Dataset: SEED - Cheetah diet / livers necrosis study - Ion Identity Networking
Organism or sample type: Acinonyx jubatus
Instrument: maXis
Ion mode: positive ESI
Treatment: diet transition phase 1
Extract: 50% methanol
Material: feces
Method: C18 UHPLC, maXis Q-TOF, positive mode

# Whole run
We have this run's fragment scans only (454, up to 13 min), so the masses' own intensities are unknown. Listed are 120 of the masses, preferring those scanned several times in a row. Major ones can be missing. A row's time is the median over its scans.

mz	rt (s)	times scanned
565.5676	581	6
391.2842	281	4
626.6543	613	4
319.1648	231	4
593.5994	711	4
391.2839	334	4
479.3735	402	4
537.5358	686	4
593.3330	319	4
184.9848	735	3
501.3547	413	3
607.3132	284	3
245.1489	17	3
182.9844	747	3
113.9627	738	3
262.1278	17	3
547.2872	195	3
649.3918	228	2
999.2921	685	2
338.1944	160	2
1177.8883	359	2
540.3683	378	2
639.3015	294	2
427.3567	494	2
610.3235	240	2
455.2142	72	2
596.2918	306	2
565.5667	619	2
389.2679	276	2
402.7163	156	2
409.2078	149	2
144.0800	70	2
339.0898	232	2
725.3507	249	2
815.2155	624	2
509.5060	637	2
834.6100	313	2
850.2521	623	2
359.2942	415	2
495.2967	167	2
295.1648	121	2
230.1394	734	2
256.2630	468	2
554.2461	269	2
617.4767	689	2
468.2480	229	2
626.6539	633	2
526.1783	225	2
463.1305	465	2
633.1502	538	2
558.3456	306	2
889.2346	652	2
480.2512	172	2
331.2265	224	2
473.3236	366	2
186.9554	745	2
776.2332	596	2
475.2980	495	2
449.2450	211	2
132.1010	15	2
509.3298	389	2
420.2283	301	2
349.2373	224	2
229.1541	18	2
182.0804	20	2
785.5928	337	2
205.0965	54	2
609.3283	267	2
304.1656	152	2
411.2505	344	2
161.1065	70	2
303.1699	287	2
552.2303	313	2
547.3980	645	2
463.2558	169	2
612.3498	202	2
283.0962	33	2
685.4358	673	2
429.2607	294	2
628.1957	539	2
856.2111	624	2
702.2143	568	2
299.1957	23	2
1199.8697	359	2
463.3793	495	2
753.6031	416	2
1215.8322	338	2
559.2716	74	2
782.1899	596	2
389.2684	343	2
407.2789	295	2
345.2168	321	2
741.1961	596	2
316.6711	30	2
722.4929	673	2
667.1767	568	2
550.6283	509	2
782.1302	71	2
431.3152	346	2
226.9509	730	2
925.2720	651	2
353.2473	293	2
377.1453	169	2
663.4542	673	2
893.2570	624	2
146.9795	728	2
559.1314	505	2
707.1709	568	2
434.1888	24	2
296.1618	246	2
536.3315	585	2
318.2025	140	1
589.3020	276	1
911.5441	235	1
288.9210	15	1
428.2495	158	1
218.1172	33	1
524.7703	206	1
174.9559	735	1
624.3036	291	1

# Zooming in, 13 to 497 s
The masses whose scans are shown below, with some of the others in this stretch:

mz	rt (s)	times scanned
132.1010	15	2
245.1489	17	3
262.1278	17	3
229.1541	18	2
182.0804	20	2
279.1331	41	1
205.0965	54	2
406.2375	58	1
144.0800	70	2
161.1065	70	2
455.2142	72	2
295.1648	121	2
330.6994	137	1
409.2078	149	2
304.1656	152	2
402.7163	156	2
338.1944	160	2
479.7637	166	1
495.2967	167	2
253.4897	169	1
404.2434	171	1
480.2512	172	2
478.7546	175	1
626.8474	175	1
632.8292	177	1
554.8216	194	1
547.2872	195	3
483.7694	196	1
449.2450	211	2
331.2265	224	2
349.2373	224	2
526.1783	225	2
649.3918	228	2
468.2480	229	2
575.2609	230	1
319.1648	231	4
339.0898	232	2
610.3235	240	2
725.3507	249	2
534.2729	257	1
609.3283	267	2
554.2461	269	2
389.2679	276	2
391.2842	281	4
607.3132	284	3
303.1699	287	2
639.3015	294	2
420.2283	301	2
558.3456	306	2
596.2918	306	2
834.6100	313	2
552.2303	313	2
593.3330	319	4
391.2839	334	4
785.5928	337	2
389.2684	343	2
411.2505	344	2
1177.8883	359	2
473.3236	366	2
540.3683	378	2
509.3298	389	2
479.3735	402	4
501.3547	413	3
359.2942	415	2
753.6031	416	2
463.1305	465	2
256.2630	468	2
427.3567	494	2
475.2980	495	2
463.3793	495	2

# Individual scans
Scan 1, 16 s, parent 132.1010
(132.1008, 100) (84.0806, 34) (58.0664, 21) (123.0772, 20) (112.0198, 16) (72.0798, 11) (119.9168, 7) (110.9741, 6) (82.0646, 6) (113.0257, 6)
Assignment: Ion formula C6H14NO2+; adduct and structure open.

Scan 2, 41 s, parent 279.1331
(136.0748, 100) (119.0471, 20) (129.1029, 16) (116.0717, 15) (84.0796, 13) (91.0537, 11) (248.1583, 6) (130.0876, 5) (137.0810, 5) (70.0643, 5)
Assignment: [M+H]+ of C14H18N2O4; probably tyrosyl-proline, NC(Cc1ccc(O)cc1)C(=O)N1CCCC1C(=O)O or a near isomer. This scan alone may not settle the call. (p = 0.86).
Peak assignments: 136.0748: C8H10NO+ (C6H9NO3 lost); 91.0537: C7H7+ (C7H12N2O4 lost); 84.0796: C5H10N+ (C9H9NO4 lost); 70.0643: C4H8N+

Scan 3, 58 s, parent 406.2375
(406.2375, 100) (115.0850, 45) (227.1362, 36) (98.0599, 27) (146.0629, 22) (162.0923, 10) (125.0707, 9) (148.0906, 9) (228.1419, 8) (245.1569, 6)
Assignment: Small ions: 125.0707 C6H9N2O+, 98.0599 C5H8NO+.

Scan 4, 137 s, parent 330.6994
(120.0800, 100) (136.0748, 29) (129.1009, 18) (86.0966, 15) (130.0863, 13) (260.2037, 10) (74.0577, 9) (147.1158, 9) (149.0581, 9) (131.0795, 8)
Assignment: Small ions: 130.0863 C6H12NO2+, 120.0800 C8H10N+, 86.0966 C5H12N+. Commonly read as 120.0800 (phenylalanine immonium), though other structures fit.

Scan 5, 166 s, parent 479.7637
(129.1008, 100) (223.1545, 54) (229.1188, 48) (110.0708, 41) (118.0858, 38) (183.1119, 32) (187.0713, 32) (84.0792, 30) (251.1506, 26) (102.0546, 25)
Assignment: Small ions: 118.0858 C5H12NO2+, 110.0708 C5H8N3+, 102.0546 C4H8NO2+. Commonly read as 110.0708 (histidine immonium), though other structures fit.

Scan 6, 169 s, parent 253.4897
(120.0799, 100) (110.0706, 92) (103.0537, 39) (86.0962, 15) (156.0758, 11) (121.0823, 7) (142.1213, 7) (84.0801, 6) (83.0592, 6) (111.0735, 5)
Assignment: Not annotated.

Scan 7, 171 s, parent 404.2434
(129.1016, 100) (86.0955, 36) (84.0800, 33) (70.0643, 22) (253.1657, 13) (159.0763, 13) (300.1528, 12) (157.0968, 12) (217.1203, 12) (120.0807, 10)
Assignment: Small ions: 157.0968 C7H13N2O2+, 129.1016 C6H13N2O+, 120.0807 C8H10N+, 86.0955 C5H12N+, 84.0800 C5H10N+, 70.0643 C4H8N+. Commonly read as 86.0955 (leucine or isoleucine immonium), 84.0800 (lysine or pipecolate immonium), 70.0643 (proline immonium), though other structures fit.

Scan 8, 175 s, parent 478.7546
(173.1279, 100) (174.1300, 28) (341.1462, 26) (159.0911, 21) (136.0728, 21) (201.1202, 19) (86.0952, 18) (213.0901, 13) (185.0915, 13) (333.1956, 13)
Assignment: Small ions: 159.0911 C10H11N2+, 86.0952 C5H12N+. Commonly read as 159.0911 (tryptophan immonium), 86.0952 (leucine or isoleucine immonium), though other structures fit.

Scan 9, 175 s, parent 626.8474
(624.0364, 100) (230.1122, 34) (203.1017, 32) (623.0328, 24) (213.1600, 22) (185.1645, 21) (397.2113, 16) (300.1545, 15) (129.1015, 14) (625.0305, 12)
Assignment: Small ions: 129.1015 C6H13N2O+.

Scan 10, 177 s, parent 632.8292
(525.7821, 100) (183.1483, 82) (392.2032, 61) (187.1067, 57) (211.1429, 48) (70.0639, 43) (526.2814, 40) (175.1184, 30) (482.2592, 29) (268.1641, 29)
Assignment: Unknown.

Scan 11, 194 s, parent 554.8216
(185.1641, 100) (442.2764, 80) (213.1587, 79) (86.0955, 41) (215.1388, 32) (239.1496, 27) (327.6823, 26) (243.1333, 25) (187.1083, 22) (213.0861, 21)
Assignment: Small ions: 86.0955 C5H12N+. Commonly read as 86.0955 (leucine or isoleucine immonium), though other structures fit.

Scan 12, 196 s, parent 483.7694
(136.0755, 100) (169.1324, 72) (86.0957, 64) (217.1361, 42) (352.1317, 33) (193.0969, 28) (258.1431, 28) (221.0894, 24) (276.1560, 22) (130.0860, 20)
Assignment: Small ions: 136.0755 C8H10NO+, 130.0860 C6H12NO2+, 86.0957 C5H12N+. Commonly read as 136.0755 (tyrosine immonium), 86.0957 (leucine or isoleucine immonium), though other structures fit.

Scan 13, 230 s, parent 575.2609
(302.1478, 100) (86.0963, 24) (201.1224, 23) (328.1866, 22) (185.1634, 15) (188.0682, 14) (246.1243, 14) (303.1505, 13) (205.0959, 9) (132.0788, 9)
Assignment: Likely formula C30H34N6O6 ([M+H]+, ion C30H35N6O6+). (p = 0.89). Likely class: Polypeptides.
Candidates for C30H34N6O6 [M+H]+, with the chance of each: NC(CO)C(=O)NC(Cc1c[nH]c2ccccc12)C(=O)N1CCCC1C(=O)NC(Cc1c[nH]c2ccccc12)C(=O)O (in silico) 18%; NC(Cc1c[nH]c2ccccc12)C(=O)NC(CO)C(=O)N1CCCC1C(=O)NC(Cc1c[nH]c2ccccc12)C(=O)O (in silico) 5%; none of these 77%
Peak assignments: 302.1478: C16H20N3O3+; 246.1243: C15H18O3+•; 205.0959: C11H13N2O2+; 201.1224: C9H17N2O3+; 188.0682: C9H8N4O+•; 185.1634: C10H21N2O+; 86.0963: C5H12N+

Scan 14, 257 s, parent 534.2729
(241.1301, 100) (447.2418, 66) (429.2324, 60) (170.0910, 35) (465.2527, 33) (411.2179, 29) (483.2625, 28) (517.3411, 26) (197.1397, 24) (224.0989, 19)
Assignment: Small ions: 170.0910 C7H12N3O2+.

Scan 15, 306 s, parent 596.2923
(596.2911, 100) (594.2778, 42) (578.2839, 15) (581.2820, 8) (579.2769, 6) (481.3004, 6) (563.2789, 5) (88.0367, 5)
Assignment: Ion C31H37F3N7O2+; neutral C31H36F3N7O2, RDBE 16; structure open.
Peak assignments: 596.2911: precursor; 578.2839: C31H35F3N7O+ (H2O lost); 563.2789: C30H35F2N7O2+•; 481.3004: C28H37F2N5+•

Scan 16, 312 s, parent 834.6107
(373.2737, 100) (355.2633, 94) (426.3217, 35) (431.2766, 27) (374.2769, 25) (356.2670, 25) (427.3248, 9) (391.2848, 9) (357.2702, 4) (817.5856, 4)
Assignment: Ion formula C48H84NO10+; adduct and structure open.

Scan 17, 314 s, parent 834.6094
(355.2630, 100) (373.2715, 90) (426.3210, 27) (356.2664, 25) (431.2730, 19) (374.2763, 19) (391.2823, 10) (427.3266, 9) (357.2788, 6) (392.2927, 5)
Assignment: Ion formula C48H84NO10+; adduct and structure open. (p = 0.97).
Peak assignments: 431.2730: C33H35+; 426.3210: C24H44NO5+; 392.2927: C27H38NO+; 391.2823: C24H39O4+; 373.2715: C24H37O3+; 355.2630: C24H35O2+

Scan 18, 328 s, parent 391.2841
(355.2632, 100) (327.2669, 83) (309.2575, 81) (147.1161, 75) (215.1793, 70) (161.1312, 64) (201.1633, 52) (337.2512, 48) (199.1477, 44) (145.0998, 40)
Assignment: Level 2: 12-Ketolithocholic acid | C24H38O4 | [M+H]+ | CC(CCC(=O)O)C1CCC2C3CCC4CC(O)CCC4(C)C3CC(=O)C12C.
Peak assignments: 337.2512: C24H33O+ (3 H2O lost); 327.2669: C23H35O+ (CH2O2 + H2O lost); 309.2575: C23H33+; 215.1793: C16H23+ (C8H16O4 lost); 201.1633: C15H21+ (C9H18O4 lost); 199.1477: C15H19+ (C9H20O4 lost); 161.1312: C12H17+; 147.1161: C11H15+; 145.0998: C11H13+

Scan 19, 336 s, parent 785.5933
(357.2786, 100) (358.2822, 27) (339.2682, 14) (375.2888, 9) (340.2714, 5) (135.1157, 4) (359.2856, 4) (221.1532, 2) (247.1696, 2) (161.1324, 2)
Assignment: Ion formula C48H81O8+; adduct and structure open. (p = 1.00).
Peak assignments: 375.2888: C24H39O3+; 357.2786: C24H37O2+

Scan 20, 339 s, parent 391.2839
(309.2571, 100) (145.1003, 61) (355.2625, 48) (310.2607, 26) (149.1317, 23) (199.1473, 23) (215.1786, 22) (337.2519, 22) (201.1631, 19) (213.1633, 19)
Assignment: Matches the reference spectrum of 12-Ketolithocholic acid. Formula C24H38O4, ion [M+H]+, structure CC(CCC(=O)O)C1CCC2C3CCC4CC(O)CCC4(C)C3CC(=O)C12C.
Peak assignments: 355.2625: C24H35O2+ (2 H2O lost); 337.2519: C24H33O+ (3 H2O lost); 309.2571: C23H33+; 215.1786: C16H23+ (C8H16O4 lost); 213.1633: C16H21+ (C8H18O4 lost); 201.1631: C15H21+ (C9H18O4 lost); 199.1473: C15H19+ (C9H20O4 lost); 149.1317: C11H17+; 145.1003: C11H13+

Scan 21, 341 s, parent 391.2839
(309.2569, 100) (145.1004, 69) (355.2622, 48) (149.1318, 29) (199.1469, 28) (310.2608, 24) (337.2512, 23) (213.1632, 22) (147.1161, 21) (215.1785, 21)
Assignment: Neutral formula C24H38O4 ([M+H]+); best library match 12-Ketolithocholic acid, SMILES CC(CCC(=O)O)C1CCC2C3CCC4CC(O)CCC4(C)C3CC(=O)C12C.
Peak assignments: 355.2622: C24H35O2+ (2 H2O lost); 337.2512: C24H33O+ (3 H2O lost); 309.2569: C23H33+; 215.1785: C16H23+ (C8H16O4 lost); 213.1632: C16H21+ (C8H18O4 lost); 199.1469: C15H19+ (C9H20O4 lost); 149.1318: C11H17+; 147.1161: C11H15+; 145.1004: C11H13+

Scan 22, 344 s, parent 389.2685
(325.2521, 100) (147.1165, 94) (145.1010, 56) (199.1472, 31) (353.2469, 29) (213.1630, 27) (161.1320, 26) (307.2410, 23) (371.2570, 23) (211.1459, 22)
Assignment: Ion formula C24H37O4+; adduct and structure open. (p = 1.00).
Peak assignments: 371.2570: C24H35O3+ (H2O lost); 353.2469: C24H33O2+ (2 H2O lost); 325.2521: C23H33O+ (CH2O2 + H2O lost); 307.2410: C23H31+; 213.1630: C16H21+ (C8H16O4 lost); 199.1472: C15H19+ (C9H18O4 lost); 161.1320: C12H17+; 147.1165: C11H15+; 145.1010: C11H13+

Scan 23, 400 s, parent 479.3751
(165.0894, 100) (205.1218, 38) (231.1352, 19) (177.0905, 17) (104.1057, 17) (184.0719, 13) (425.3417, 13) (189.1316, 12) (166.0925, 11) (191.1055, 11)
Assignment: Likely formula C29H50O5 ([M+H]+, ion C29H51O5+). (p = 0.94). Likely class: Prenol lipids.
Candidates for C29H50O5 [M+H]+, with the chance of each: Cc1c(C)c2c(c(C)c1O)CCC(C)(CCCC(C)CCCC(C)(O)CCC(O)C(C)(C)O)O2 29%; Cc1c(C)c2c(c(C)c1O)CCC(C)(CCCC(CO)CCCC(CO)CCCC(C)CO)O2 9%; CCC(O)C(O)CCC(C)(O)CCCC(C)CCCC1(C)CCc2c(C)c(O)c(C)c(C)c2O1 8%; none of these 54%
Peak assignments: 205.1218: C13H17O2+; 191.1055: C12H15O2+; 177.0905: C11H13O2+; 165.0894: C10H13O2+

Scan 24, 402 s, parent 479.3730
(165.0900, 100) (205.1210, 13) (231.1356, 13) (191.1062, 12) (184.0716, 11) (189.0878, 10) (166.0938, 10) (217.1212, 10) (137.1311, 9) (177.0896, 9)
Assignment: Likely formula C29H50O5 ([M+H]+, ion C29H51O5+). (p = 0.94).
Candidates for C29H50O5 [M+H]+, with the chance of each: Cc1c(C)c2c(c(C)c1O)CCC(C)(CCCC(C)CCCC(C)(O)CCC(O)C(C)(C)O)O2 29%; Cc1c(C)c2c(c(C)c1O)CCC(C)(CCCC(CO)CCCC(CO)CCCC(C)CO)O2 9%; CCC(O)C(O)CCC(C)(O)CCCC(C)CCCC1(C)CCc2c(C)c(O)c(C)c(C)c2O1 8%; none of these 54%
Peak assignments: 217.1212: C14H17O2+; 205.1210: C13H17O2+; 191.1062: C12H15O2+; 177.0896: C11H13O2+; 165.0900: C10H13O2+; 137.1311: C10H17+

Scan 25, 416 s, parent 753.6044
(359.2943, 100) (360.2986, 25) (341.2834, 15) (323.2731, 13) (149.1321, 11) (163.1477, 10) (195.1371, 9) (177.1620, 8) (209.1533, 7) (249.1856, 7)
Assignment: Ion formula C48H81O6+; adduct and structure open. (p = 1.00). Likely class: Steroids and steroid derivatives.
Peak assignments: 359.2943: C24H39O2+; 341.2834: C24H37O+; 323.2731: C24H35+; 209.1533: C13H21O2+; 195.1371: C12H19O2+; 177.1620: C13H21+; 163.1477: C12H19+; 149.1321: C11H17+

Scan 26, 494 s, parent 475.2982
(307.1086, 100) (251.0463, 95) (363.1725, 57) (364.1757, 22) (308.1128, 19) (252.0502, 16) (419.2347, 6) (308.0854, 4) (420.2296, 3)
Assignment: Likely formula C28H43O4P ([M+H]+, ion C28H44O4P+). (p = 0.90).
Peak assignments: 307.1086: C16H20O4P+ (C12H24 lost); 251.0463: C12H12O4P+

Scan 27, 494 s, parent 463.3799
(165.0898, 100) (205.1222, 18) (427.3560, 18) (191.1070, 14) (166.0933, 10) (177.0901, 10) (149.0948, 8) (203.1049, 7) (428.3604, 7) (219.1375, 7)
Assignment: Likely formula C29H50O4 ([M+H]+, ion C29H51O4+). (p = 0.97).
Candidates for C29H50O4 [M+H]+, with the chance of each: Cc1c(C)c2c(c(C)c1O)CCC(C)(CCCC(C)CCCC(C)(O)CCCC(C)(C)O)O2 22%; Cc1c(C)c2c(c(C)c1O)CCC(C)(CCCC(C)CC(O)CC(C)CCCC(C)(C)O)O2 5%; CC1=C(C)C(=O)C(CCC(C)(O)CCCC(C)CCCC(C)CCCC(C)CO)=C(C)C1=O 4%; none of these 69%
Peak assignments: 427.3560: C29H47O2+ (2 H2O lost); 219.1375: C14H19O2+; 205.1222: C13H17O2+; 203.1049: C13H15O2+; 177.0901: C11H13O2+; 165.0898: C10H13O2+; 149.0948: C10H13O+

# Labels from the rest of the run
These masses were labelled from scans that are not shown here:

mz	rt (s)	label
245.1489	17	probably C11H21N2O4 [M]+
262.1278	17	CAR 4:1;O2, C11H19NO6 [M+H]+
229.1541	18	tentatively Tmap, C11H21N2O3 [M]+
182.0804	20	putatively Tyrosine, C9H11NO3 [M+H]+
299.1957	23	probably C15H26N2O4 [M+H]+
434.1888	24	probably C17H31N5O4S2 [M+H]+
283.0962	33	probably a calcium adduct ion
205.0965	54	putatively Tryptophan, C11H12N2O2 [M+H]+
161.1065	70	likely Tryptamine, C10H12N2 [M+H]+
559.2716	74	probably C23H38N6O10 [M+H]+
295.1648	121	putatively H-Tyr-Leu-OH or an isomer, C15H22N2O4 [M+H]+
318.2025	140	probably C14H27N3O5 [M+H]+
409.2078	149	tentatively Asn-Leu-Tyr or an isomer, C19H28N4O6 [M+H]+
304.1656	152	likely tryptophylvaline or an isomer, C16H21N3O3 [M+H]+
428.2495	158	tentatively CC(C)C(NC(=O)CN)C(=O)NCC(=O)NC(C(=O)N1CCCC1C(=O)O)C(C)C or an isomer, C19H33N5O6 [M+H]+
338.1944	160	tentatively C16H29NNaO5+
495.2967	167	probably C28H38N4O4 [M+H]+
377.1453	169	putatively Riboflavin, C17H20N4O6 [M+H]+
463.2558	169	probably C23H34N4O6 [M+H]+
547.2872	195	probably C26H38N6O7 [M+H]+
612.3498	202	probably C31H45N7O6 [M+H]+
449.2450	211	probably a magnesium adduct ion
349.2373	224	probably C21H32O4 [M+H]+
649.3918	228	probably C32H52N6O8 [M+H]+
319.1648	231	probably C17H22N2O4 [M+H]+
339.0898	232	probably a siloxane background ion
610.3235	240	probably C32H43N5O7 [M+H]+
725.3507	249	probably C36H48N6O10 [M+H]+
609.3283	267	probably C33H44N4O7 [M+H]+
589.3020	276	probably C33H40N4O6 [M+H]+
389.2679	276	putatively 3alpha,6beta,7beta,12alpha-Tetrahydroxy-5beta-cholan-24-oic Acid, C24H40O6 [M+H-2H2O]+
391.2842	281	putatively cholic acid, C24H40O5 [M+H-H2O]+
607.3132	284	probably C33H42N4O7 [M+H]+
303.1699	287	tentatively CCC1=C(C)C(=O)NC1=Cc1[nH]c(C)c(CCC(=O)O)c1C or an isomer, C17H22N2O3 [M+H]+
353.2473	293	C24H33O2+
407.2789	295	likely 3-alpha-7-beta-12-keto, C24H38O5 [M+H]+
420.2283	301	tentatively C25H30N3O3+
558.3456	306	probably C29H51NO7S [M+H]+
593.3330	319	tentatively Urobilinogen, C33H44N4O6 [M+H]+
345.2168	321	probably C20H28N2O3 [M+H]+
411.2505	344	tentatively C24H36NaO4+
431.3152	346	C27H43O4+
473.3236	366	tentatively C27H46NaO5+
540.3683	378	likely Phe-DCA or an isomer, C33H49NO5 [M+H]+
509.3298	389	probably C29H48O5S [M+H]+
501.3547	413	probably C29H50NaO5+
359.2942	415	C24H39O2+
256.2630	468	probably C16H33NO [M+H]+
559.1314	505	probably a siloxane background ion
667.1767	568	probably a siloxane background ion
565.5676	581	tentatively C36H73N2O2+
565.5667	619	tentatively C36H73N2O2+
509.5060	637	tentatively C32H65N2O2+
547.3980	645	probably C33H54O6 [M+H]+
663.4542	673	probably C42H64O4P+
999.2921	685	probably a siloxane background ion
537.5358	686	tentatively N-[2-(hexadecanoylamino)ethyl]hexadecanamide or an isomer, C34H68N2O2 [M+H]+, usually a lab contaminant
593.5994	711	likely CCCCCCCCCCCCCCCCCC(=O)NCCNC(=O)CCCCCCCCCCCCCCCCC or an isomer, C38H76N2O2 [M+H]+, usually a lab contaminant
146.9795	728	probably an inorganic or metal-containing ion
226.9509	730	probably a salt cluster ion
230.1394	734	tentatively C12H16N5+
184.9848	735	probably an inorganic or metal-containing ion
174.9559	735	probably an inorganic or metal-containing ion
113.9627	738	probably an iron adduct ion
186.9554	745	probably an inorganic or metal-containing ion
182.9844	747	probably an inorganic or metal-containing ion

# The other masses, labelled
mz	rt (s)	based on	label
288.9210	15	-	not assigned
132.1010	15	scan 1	probably C6H14NO2+
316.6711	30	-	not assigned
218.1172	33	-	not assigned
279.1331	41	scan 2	likely tyrosyl-proline or an isomer, C14H18N2O4 [M+H]+
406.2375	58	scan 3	not assigned
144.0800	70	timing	probably [M+H-NH3]+ of the molecule that gives 161.1065 (likely Tryptamine)
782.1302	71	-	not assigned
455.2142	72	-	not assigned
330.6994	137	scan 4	not assigned
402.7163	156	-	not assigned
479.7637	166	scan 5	not assigned
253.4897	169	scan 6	not assigned
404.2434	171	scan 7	not assigned
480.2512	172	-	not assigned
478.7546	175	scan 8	not assigned
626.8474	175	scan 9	not assigned
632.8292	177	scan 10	not assigned
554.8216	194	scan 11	not assigned
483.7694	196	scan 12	not assigned
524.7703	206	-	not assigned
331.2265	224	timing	probably [M+H-H2O]+ of the molecule that gives 349.2373 (C21H32O4)
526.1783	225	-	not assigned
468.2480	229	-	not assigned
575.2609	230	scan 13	probably C30H34N6O6 [M+H]+
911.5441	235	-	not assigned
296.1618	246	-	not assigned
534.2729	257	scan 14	not assigned
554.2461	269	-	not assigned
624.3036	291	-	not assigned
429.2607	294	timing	probably [M+Na]+ of the molecule that gives 407.2789 (likely 3-alpha-7-beta-12-keto)
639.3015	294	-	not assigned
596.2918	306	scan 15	C31H37F3N7O2+
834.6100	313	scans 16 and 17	probably C48H84NO10+
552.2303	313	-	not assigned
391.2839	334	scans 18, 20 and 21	putatively 12-Ketolithocholic acid, C24H38O4 [M+H]+
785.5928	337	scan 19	C48H81O8+
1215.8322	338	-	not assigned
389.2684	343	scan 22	C24H37O4+
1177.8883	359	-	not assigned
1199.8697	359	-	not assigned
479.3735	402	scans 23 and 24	probably C29H50O5 [M+H]+
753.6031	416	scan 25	C48H81O6+
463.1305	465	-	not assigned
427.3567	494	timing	probably [M+H-2H2O]+ of the molecule that gives 463.3793 (C29H50O4)
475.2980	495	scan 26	probably C28H43O4P [M+H]+
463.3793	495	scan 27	probably C29H50O4 [M+H]+
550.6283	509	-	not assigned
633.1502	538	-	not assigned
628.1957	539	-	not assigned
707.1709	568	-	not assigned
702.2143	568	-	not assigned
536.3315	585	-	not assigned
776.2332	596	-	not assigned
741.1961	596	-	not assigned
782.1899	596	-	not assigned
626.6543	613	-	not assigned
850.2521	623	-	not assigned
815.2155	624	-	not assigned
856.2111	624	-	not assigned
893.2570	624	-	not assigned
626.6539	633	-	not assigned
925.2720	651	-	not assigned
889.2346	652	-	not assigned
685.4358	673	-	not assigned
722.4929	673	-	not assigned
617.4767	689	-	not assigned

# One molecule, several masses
- At 70 s, 2 masses probably come from one molecule, likely Tryptamine (C10H12N2): 161.1065 [M+H]+ and 144.0800 [M+H-NH3]+.
- At 224 s, 2 masses probably come from one molecule, C21H32O4: 349.2373 [M+H]+ and 331.2265 [M+H-H2O]+.
- At 295 s, 2 masses probably come from one molecule, likely 3-alpha-7-beta-12-keto (C24H38O5): 407.2789 [M+H]+ and 429.2607 [M+Na]+.
- At 495 s, 2 masses probably come from one molecule, C29H50O4: 463.3793 [M+H]+ and 427.3567 [M+H-2H2O]+.